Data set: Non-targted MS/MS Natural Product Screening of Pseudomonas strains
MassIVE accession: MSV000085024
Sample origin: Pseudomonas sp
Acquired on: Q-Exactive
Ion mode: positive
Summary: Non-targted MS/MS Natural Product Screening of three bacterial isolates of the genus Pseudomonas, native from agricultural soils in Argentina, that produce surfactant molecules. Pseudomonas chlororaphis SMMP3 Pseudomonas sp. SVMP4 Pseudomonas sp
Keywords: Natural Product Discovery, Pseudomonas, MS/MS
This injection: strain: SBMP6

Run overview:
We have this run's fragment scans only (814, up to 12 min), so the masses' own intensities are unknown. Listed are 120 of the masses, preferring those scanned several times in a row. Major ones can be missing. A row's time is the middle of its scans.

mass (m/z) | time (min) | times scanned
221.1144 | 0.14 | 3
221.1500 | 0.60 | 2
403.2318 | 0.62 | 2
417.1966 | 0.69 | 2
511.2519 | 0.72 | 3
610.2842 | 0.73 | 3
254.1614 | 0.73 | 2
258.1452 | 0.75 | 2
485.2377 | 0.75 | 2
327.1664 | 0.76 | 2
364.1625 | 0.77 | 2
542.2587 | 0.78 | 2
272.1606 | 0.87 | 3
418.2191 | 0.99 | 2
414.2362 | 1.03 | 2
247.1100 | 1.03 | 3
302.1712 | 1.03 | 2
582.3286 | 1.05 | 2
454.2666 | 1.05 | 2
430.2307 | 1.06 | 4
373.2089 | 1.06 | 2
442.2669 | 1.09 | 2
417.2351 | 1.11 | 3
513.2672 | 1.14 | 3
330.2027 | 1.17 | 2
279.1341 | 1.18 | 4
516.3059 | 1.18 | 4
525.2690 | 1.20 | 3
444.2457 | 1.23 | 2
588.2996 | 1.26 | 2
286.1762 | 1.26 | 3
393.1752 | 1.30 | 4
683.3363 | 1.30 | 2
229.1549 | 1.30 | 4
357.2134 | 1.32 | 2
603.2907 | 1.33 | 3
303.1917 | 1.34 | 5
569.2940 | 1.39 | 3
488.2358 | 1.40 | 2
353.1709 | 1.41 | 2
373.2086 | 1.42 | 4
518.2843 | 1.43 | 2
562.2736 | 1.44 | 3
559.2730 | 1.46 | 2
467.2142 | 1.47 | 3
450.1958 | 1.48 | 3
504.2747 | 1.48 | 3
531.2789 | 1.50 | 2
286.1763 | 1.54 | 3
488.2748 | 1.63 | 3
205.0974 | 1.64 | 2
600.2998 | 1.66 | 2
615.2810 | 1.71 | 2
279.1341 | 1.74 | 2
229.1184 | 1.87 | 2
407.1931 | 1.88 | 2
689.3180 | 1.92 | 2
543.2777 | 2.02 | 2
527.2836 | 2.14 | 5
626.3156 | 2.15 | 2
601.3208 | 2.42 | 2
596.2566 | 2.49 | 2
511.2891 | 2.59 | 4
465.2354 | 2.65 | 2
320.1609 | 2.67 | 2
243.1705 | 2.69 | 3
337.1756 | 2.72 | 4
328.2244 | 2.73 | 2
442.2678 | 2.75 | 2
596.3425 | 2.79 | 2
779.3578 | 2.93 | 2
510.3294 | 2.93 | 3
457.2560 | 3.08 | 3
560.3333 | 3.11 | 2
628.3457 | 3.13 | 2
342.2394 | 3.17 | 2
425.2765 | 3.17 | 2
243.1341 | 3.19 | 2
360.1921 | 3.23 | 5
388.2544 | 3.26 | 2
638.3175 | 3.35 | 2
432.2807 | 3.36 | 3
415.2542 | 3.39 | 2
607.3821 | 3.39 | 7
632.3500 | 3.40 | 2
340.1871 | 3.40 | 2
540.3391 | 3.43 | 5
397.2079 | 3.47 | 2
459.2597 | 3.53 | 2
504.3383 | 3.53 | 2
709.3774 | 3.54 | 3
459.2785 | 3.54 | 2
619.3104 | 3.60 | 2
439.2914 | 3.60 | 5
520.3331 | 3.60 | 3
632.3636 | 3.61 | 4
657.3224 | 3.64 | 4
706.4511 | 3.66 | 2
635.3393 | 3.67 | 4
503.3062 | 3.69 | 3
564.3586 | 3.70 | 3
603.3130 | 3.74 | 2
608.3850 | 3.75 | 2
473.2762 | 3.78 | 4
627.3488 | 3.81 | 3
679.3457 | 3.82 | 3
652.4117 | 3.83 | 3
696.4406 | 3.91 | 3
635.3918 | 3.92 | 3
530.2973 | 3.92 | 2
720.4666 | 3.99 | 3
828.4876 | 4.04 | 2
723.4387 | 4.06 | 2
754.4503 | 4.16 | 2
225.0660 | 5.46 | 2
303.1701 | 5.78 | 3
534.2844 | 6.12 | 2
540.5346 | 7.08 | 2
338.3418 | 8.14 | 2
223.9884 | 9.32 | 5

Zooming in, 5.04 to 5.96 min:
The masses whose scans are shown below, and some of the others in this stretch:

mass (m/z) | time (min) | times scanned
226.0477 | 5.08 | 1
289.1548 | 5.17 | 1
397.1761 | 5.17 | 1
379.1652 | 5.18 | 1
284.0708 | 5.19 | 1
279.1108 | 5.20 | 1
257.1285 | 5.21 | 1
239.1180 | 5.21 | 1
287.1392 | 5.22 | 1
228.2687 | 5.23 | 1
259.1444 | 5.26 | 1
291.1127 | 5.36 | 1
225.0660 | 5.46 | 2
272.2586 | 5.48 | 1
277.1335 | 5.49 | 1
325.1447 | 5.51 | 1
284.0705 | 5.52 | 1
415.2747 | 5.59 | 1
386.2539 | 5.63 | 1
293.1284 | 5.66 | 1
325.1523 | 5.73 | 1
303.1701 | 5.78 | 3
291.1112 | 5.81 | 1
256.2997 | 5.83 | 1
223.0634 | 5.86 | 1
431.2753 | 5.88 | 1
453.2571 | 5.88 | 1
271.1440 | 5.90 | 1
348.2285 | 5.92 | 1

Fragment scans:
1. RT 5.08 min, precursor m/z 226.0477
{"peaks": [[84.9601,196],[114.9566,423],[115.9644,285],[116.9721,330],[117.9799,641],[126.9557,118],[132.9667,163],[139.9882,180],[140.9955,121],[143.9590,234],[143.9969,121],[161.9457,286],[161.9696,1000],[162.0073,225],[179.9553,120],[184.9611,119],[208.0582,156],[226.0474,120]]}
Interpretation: Reads as inorganic or metal-containing ion. Confidence 0.80.

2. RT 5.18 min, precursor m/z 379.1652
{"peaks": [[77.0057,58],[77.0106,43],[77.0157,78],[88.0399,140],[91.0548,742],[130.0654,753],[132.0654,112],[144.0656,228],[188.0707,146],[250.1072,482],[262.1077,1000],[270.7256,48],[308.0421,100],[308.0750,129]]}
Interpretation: Likely formula C22H22N2O4 ([M+H]+, ion C22H23N2O4+). Confidence 0.91.
Annotated peaks: 88.0399 = C3H6NO2+; 91.0548 = C7H7+; 130.0654 = C9H8N+; 132.0654 = C5H10NO3+; 144.0656 = C6H10NO3+; 188.0707 = C11H10NO2+; 250.1072 = C13H16NO4+; 262.1077 = C14H16NO4+

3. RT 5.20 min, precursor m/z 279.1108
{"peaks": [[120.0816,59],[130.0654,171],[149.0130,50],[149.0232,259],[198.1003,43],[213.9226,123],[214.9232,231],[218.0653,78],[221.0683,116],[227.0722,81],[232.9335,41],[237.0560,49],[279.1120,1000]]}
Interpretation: Composition C15H16N2NaO2+; not identified further. This ion alone may not settle the call.

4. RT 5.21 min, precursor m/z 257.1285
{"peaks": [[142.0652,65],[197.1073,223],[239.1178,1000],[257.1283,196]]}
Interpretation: Composition C15H17N2O2+; not identified further. Confidence 1.00.
Annotated peaks: 142.0652 = C10H8N+; 197.1073 = C13H13N2+; 239.1178 = C15H15N2O+; 257.1283 = precursor

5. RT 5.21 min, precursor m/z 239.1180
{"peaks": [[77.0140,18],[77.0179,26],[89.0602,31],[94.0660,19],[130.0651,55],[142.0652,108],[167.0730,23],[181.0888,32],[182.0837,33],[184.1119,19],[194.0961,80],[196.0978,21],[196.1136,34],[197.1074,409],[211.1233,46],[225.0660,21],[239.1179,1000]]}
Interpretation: Composition C15H15N2O+; not identified further. Confidence 1.00. Likely class: Indoles and derivatives.
Annotated peaks: 77.0140 = C4HN2+; 94.0660 = C6H8N+; 130.0651 = C9H8N+; 142.0652 = C10H8N+; 184.1119 = C13H14N+; 194.0961 = C14H12N+; 197.1074 = C13H13N2+; 211.1233 = C14H15N2+; 239.1179 = precursor

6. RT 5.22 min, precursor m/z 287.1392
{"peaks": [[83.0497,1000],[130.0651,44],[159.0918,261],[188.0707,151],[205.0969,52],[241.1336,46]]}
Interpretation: [M+H]+ of C16H18N2O3; a weak lead is CC(C)=CC(=O)NC(Cc1c[nH]c2ccccc12)C(=O)O or something close to it. Confidence 0.51. Likely class: Carboxylic acids and derivatives.
Annotated peaks: 83.0497 = C5H7O+; 130.0651 = C9H8N+; 159.0918 = C10H11N2+; 188.0707 = C11H10NO2+; 205.0969 = C11H13N2O2+; 241.1336 = C15H17N2O+

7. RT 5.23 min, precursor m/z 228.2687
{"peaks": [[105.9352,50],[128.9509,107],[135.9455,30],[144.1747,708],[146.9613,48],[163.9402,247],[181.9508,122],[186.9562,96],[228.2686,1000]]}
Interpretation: Composition C15H34N+; not identified further. Confidence 0.99. Likely class: Organonitrogen compounds.
Annotated peaks: 144.1747 = C9H22N+; 228.2686 = precursor

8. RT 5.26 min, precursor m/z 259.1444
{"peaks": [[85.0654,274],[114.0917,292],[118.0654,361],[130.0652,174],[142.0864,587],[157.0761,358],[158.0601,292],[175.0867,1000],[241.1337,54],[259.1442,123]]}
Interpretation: Likely formula C15H18N2O2 ([M+H]+, ion C15H19N2O2+). Confidence 0.99. Likely class: Indoles and derivatives.
Annotated peaks: 85.0654 = C5H9O+; 114.0917 = C6H12NO+; 118.0654 = C8H8N+; 130.0652 = C9H8N+; 142.0864 = C7H12NO2+; 157.0761 = C10H9N2+; 158.0601 = C10H8NO+; 175.0867 = C10H11N2O+; 241.1337 = C15H17N2O+; 259.1442 = precursor

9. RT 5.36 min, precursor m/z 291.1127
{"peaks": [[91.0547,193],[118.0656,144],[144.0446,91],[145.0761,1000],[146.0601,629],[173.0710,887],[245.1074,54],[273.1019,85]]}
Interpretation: Composition C18H15N2O2+; not identified further. Confidence 1.00.
Annotated peaks: 91.0547 = C7H7+; 118.0656 = C8H8N+; 144.0446 = C9H6NO+; 145.0761 = C9H9N2+; 146.0601 = C9H8NO+; 173.0710 = C10H9N2O+; 245.1074 = C17H13N2+; 273.1019 = C18H13N2O+

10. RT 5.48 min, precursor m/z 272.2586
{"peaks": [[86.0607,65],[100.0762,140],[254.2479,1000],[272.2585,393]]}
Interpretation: Likely formula C16H33NO2 ([M+H]+, ion C16H34NO2+). Confidence 0.81.
Annotated peaks: 86.0607 = C4H8NO+; 100.0762 = C5H10NO+; 254.2479 = C16H32NO+; 272.2585 = precursor
Candidates for C16H33NO2 [M+H]+, with the chance of each: CCCCCCCCCCCCN1CCOC(O)C1 (in silico), p=0.11; something else, p=0.89

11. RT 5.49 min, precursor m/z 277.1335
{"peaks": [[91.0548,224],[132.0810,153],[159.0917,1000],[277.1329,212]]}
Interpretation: Composition C18H17N2O+; not identified further. Confidence 0.99.
Annotated peaks: 91.0548 = C7H7+; 132.0810 = C9H10N+; 159.0917 = C10H11N2+; 277.1329 = precursor

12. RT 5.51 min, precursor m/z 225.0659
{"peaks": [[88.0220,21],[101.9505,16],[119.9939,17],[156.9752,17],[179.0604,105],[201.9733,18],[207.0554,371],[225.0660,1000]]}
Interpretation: Tentatively phenazine-1-carboxylic acid, O=C(O)c1cccc2nc3ccccc3nc12 (C13H8N2O2, [M+H]+). This ion alone may not settle the call. Confidence 0.56.
Annotated peaks: 179.0604 = C12H7N2+; 207.0554 = C13H7N2O+; 225.0660 = precursor

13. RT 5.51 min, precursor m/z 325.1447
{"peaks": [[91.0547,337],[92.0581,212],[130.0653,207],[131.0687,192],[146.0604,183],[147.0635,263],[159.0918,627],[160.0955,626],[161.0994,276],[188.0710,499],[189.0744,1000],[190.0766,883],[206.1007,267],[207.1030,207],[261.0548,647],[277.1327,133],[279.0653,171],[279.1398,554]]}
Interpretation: Precursor loses CH2O2 to 279.1398. By mass alone: 159.0918 C10H11N2+, 130.0653 C9H8N+, 91.0547 C7H7+. Commonly read as 159.0918 (tryptophan immonium), 130.0653 (indole methylene), 91.0547 (benzyl or tropylium), though other structures fit.

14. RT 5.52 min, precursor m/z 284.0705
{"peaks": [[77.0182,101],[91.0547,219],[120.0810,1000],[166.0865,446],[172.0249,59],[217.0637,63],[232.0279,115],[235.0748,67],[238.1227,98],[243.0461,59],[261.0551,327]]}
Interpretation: By mass alone: 166.0865 C9H12NO2+, 120.0810 C8H10N+, 91.0547 C7H7+. Commonly read as 120.0810 (phenylalanine immonium), 91.0547 (benzyl or tropylium), though other structures fit.

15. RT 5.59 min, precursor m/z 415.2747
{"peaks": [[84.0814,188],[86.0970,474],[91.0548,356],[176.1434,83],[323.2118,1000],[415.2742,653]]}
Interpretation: Likely formula C28H35N2O ([M]+, ion C28H35N2O+). Confidence 0.93.
Annotated peaks: 84.0814 = C5H10N+; 86.0970 = C5H12N+; 91.0548 = C7H7+; 176.1434 = C12H18N+; 323.2118 = C21H27N2O+; 415.2742 = precursor

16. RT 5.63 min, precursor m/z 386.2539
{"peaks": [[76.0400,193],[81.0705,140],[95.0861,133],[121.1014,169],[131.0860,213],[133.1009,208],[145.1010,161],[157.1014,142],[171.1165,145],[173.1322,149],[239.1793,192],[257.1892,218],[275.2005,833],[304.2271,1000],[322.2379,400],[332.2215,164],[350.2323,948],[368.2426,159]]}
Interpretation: Likely formula C20H35NO6 ([M+H]+, ion C20H36NO6+). Confidence 0.95. Likely class: Carboxylic acids and derivatives.
Annotated peaks: 76.0400 = C2H6NO2+; 81.0705 = C6H9+; 95.0861 = C7H11+; 121.1014 = C9H13+; 131.0860 = C10H11+; 133.1009 = C10H13+; 145.1010 = C11H13+; 157.1014 = C12H13+; 171.1165 = C13H15+; 173.1322 = C13H17+; 239.1793 = C18H23+; 275.2005 = C18H27O2+; 304.2271 = C19H30NO2+; 322.2379 = C19H32NO3+; 350.2323 = C20H32NO4+

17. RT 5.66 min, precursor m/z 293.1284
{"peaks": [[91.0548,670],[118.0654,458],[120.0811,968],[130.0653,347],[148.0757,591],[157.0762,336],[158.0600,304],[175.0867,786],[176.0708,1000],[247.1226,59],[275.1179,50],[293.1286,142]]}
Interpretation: Likely formula C18H16N2O2 ([M+H]+, ion C18H17N2O2+). Confidence 0.98.
Annotated peaks: 91.0548 = C7H7+; 118.0654 = C8H8N+; 120.0811 = C8H10N+; 130.0653 = C9H8N+; 148.0757 = C9H10NO+; 157.0762 = C10H9N2+; 158.0600 = C10H8NO+; 175.0867 = C10H11N2O+; 176.0708 = C10H10NO2+; 247.1226 = C17H15N2+; 275.1179 = C18H15N2O+; 293.1286 = precursor

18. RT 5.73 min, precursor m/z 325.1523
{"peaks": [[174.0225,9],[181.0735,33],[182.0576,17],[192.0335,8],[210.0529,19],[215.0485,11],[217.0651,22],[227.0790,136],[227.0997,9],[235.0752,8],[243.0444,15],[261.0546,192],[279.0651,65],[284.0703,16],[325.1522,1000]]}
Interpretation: Likely formula C17H22N2O3 ([M+Na]+, ion C17H22N2NaO3+).

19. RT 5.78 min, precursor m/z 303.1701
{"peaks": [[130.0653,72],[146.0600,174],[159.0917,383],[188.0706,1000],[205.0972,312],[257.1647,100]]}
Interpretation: Appears at about the same time as scan 18, and the two masses fit one molecule, C17H22N2O3, as [M+Na]+ there and [M+H]+ here. So this ion is probably C17H23N2O3+.
Annotated peaks: 130.0653 = C9H8N+; 146.0600 = C9H8NO+; 159.0917 = C10H11N2+; 188.0706 = C11H10NO2+; 205.0972 = C11H13N2O2+; 257.1647 = C16H21N2O+
Candidates for C17H22N2O3 [M+H]+, with the chance of each: 2-(hexanoylamino)-3-(1H-indol-3-yl)propanoic acid, CCCCCC(=O)NC(Cc1c[nH]c2ccccc12)C(=O)O (in silico), p=0.09; 3-(1H-indol-3-yl)-2-(3-methylpentanoylamino)propanoic acid, CCC(C)CC(=O)NC(Cc1c[nH]c2ccccc12)C(=O)O, p=0.08; CC(C)C(C)C(=O)NC(Cc1c[nH]c2ccccc12)C(=O)O, p=0.07; something else, p=0.76

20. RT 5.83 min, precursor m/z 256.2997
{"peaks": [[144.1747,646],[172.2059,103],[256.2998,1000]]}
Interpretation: Composition C17H38N+; not identified further. Confidence 1.00. Likely class: Organonitrogen compounds.
Annotated peaks: 144.1747 = C9H22N+; 172.2059 = C11H26N+; 256.2998 = precursor

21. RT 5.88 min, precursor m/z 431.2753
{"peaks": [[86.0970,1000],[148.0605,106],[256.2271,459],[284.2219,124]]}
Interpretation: Likely formula C21H38N2O7 ([M+H]+, ion C21H39N2O7+). Confidence 0.99.
Annotated peaks: 86.0970 = C5H12N+; 148.0605 = C5H10NO4+; 256.2271 = C15H30NO2+; 284.2219 = C16H30NO3+

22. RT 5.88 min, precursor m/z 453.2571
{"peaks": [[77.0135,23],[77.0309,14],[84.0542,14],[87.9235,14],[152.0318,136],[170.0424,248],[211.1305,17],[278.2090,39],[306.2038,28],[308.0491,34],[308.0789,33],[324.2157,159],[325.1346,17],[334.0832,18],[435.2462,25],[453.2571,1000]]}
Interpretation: Elutes with scan 21, and the two masses fit one molecule, C21H38N2O7, as [M+H]+ there and [M+Na]+ here. The ion is then C21H38N2NaO7+.
Annotated peaks: 77.0135 = C4HN2+; 152.0318 = C5H7NNaO3+; 170.0424 = C5H9NNaO4+; 211.1305 = C10H20NaO3+; 278.2090 = C15H29NNaO2+; 306.2038 = C16H29NNaO3+; 324.2157 = C16H31NNaO4+; 435.2462 = C21H36N2NaO6+; 453.2571 = precursor
Candidates for C21H38N2O7 [M+Na]+, with the chance of each: CCCCCCCC(O)CC(=O)NC(CC(C)C)C(=O)NC(CCC(=O)O)C(=O)O (in silico), p=0.10; CCCCCCCC(O)CC(=O)NC(C(=O)NC(CCC(=O)O)C(=O)O)C(C)CC (in silico), p=0.05; something else, p=0.85

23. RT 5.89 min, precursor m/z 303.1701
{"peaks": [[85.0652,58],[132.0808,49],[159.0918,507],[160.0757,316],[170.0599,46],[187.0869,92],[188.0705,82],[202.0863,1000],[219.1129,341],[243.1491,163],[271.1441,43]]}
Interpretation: Comes out with scan 18, and together they fit one molecule, C17H22N2O3, as [M+Na]+ there and [M+H]+ here. So this ion is probably C17H23N2O3+.
Annotated peaks: 85.0652 = C5H9O+; 132.0808 = C9H10N+; 159.0918 = C10H11N2+; 160.0757 = C10H10NO+; 170.0599 = C11H8NO+; 187.0869 = C11H11N2O+; 188.0705 = C11H10NO2+; 202.0863 = C12H12NO2+; 219.1129 = C12H15N2O2+; 243.1491 = C15H19N2O+; 271.1441 = C16H19N2O2+

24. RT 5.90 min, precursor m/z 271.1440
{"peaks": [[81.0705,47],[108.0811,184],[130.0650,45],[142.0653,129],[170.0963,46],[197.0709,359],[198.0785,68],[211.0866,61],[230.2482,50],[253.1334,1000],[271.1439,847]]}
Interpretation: Likely formula C16H18N2O2 ([M+H]+, ion C16H19N2O2+). Confidence 0.90.
Annotated peaks: 81.0705 = C6H9+; 108.0811 = C7H10N+; 130.0650 = C9H8N+; 142.0653 = C10H8N+; 170.0963 = C12H12N+; 197.0709 = C12H9N2O+; 211.0866 = C13H11N2O+; 253.1334 = C16H17N2O+; 271.1439 = precursor

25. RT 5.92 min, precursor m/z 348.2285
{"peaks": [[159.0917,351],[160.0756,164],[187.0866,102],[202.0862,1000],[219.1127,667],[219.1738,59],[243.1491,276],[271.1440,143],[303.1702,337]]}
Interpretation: Precursor loses C2H7N to 303.1702. Ranked ion formulas (unconfirmed): C19H30N3O3+ 0.79. Top candidate: [M+H]+ of C19H29N3O3. Assuming C19H30N3O3+: assigned ions: 303.1702 C17H23N2O3+, 271.1440 C16H19N2O2+, 243.1491 C15H19N2O+, 219.1127 C12H15N2O2+, 202.0862 C12H12NO2+, 187.0866 C11H11N2O+, 160.0756 C10H10NO+, 159.0917 C10H11N2+.

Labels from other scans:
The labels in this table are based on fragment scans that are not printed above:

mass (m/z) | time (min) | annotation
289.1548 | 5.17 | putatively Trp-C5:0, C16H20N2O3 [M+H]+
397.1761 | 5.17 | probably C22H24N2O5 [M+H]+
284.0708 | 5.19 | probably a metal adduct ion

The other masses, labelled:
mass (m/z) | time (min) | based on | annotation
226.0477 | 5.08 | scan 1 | probably an inorganic or metal-containing ion
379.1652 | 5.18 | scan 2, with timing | probably [M+H-H2O]+ of the molecule that gives 397.1761 (C22H24N2O5)
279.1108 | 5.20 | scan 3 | probably C15H16N2NaO2+
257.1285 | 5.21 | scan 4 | C15H17N2O2+
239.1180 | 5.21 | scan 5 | C15H15N2O+
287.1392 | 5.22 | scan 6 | tentatively CC(C)=CC(=O)NC(Cc1c[nH]c2ccccc12)C(=O)O or an isomer, C16H18N2O3 [M+H]+
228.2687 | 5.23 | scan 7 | C15H34N+
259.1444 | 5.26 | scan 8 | probably C15H18N2O2 [M+H]+
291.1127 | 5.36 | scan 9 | C18H15N2O2+
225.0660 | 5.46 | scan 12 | tentatively phenazine-1-carboxylic acid, C13H8N2O2 [M+H]+
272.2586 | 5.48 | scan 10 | probably C16H33NO2 [M+H]+
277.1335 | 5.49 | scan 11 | C18H17N2O+
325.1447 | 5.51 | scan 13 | unlabelled
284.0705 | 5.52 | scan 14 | unlabelled
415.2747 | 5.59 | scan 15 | probably C28H35N2O [M]+
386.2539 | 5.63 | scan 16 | probably C20H35NO6 [M+H]+
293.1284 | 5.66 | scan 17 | probably C18H16N2O2 [M+H]+
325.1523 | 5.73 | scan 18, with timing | probably [M+Na]+ of the molecule that gives 303.1701 (C17H22N2O3)
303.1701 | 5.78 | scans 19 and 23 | probably C17H22N2O3 [M+H]+
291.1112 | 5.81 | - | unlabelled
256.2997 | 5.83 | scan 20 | C17H38N+
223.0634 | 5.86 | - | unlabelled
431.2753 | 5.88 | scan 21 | probably C21H38N2O7 [M+H]+
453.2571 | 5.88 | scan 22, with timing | probably [M+Na]+ of the molecule that gives 431.2753 (C21H38N2O7)
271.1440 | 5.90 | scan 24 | probably C16H18N2O2 [M+H]+
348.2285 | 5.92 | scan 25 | unlabelled

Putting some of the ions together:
- At 5.17 min, 2 masses probably come from one molecule, C22H24N2O5: 397.1761 [M+H]+ and 379.1652 [M+H-H2O]+.
- At 5.78 min, 2 masses probably come from one molecule, C17H22N2O3: 303.1701 [M+H]+ and 325.1523 [M+Na]+.
- At 5.88 min, 2 masses probably come from one molecule, C21H38N2O7: 431.2753 [M+H]+ and 453.2571 [M+Na]+.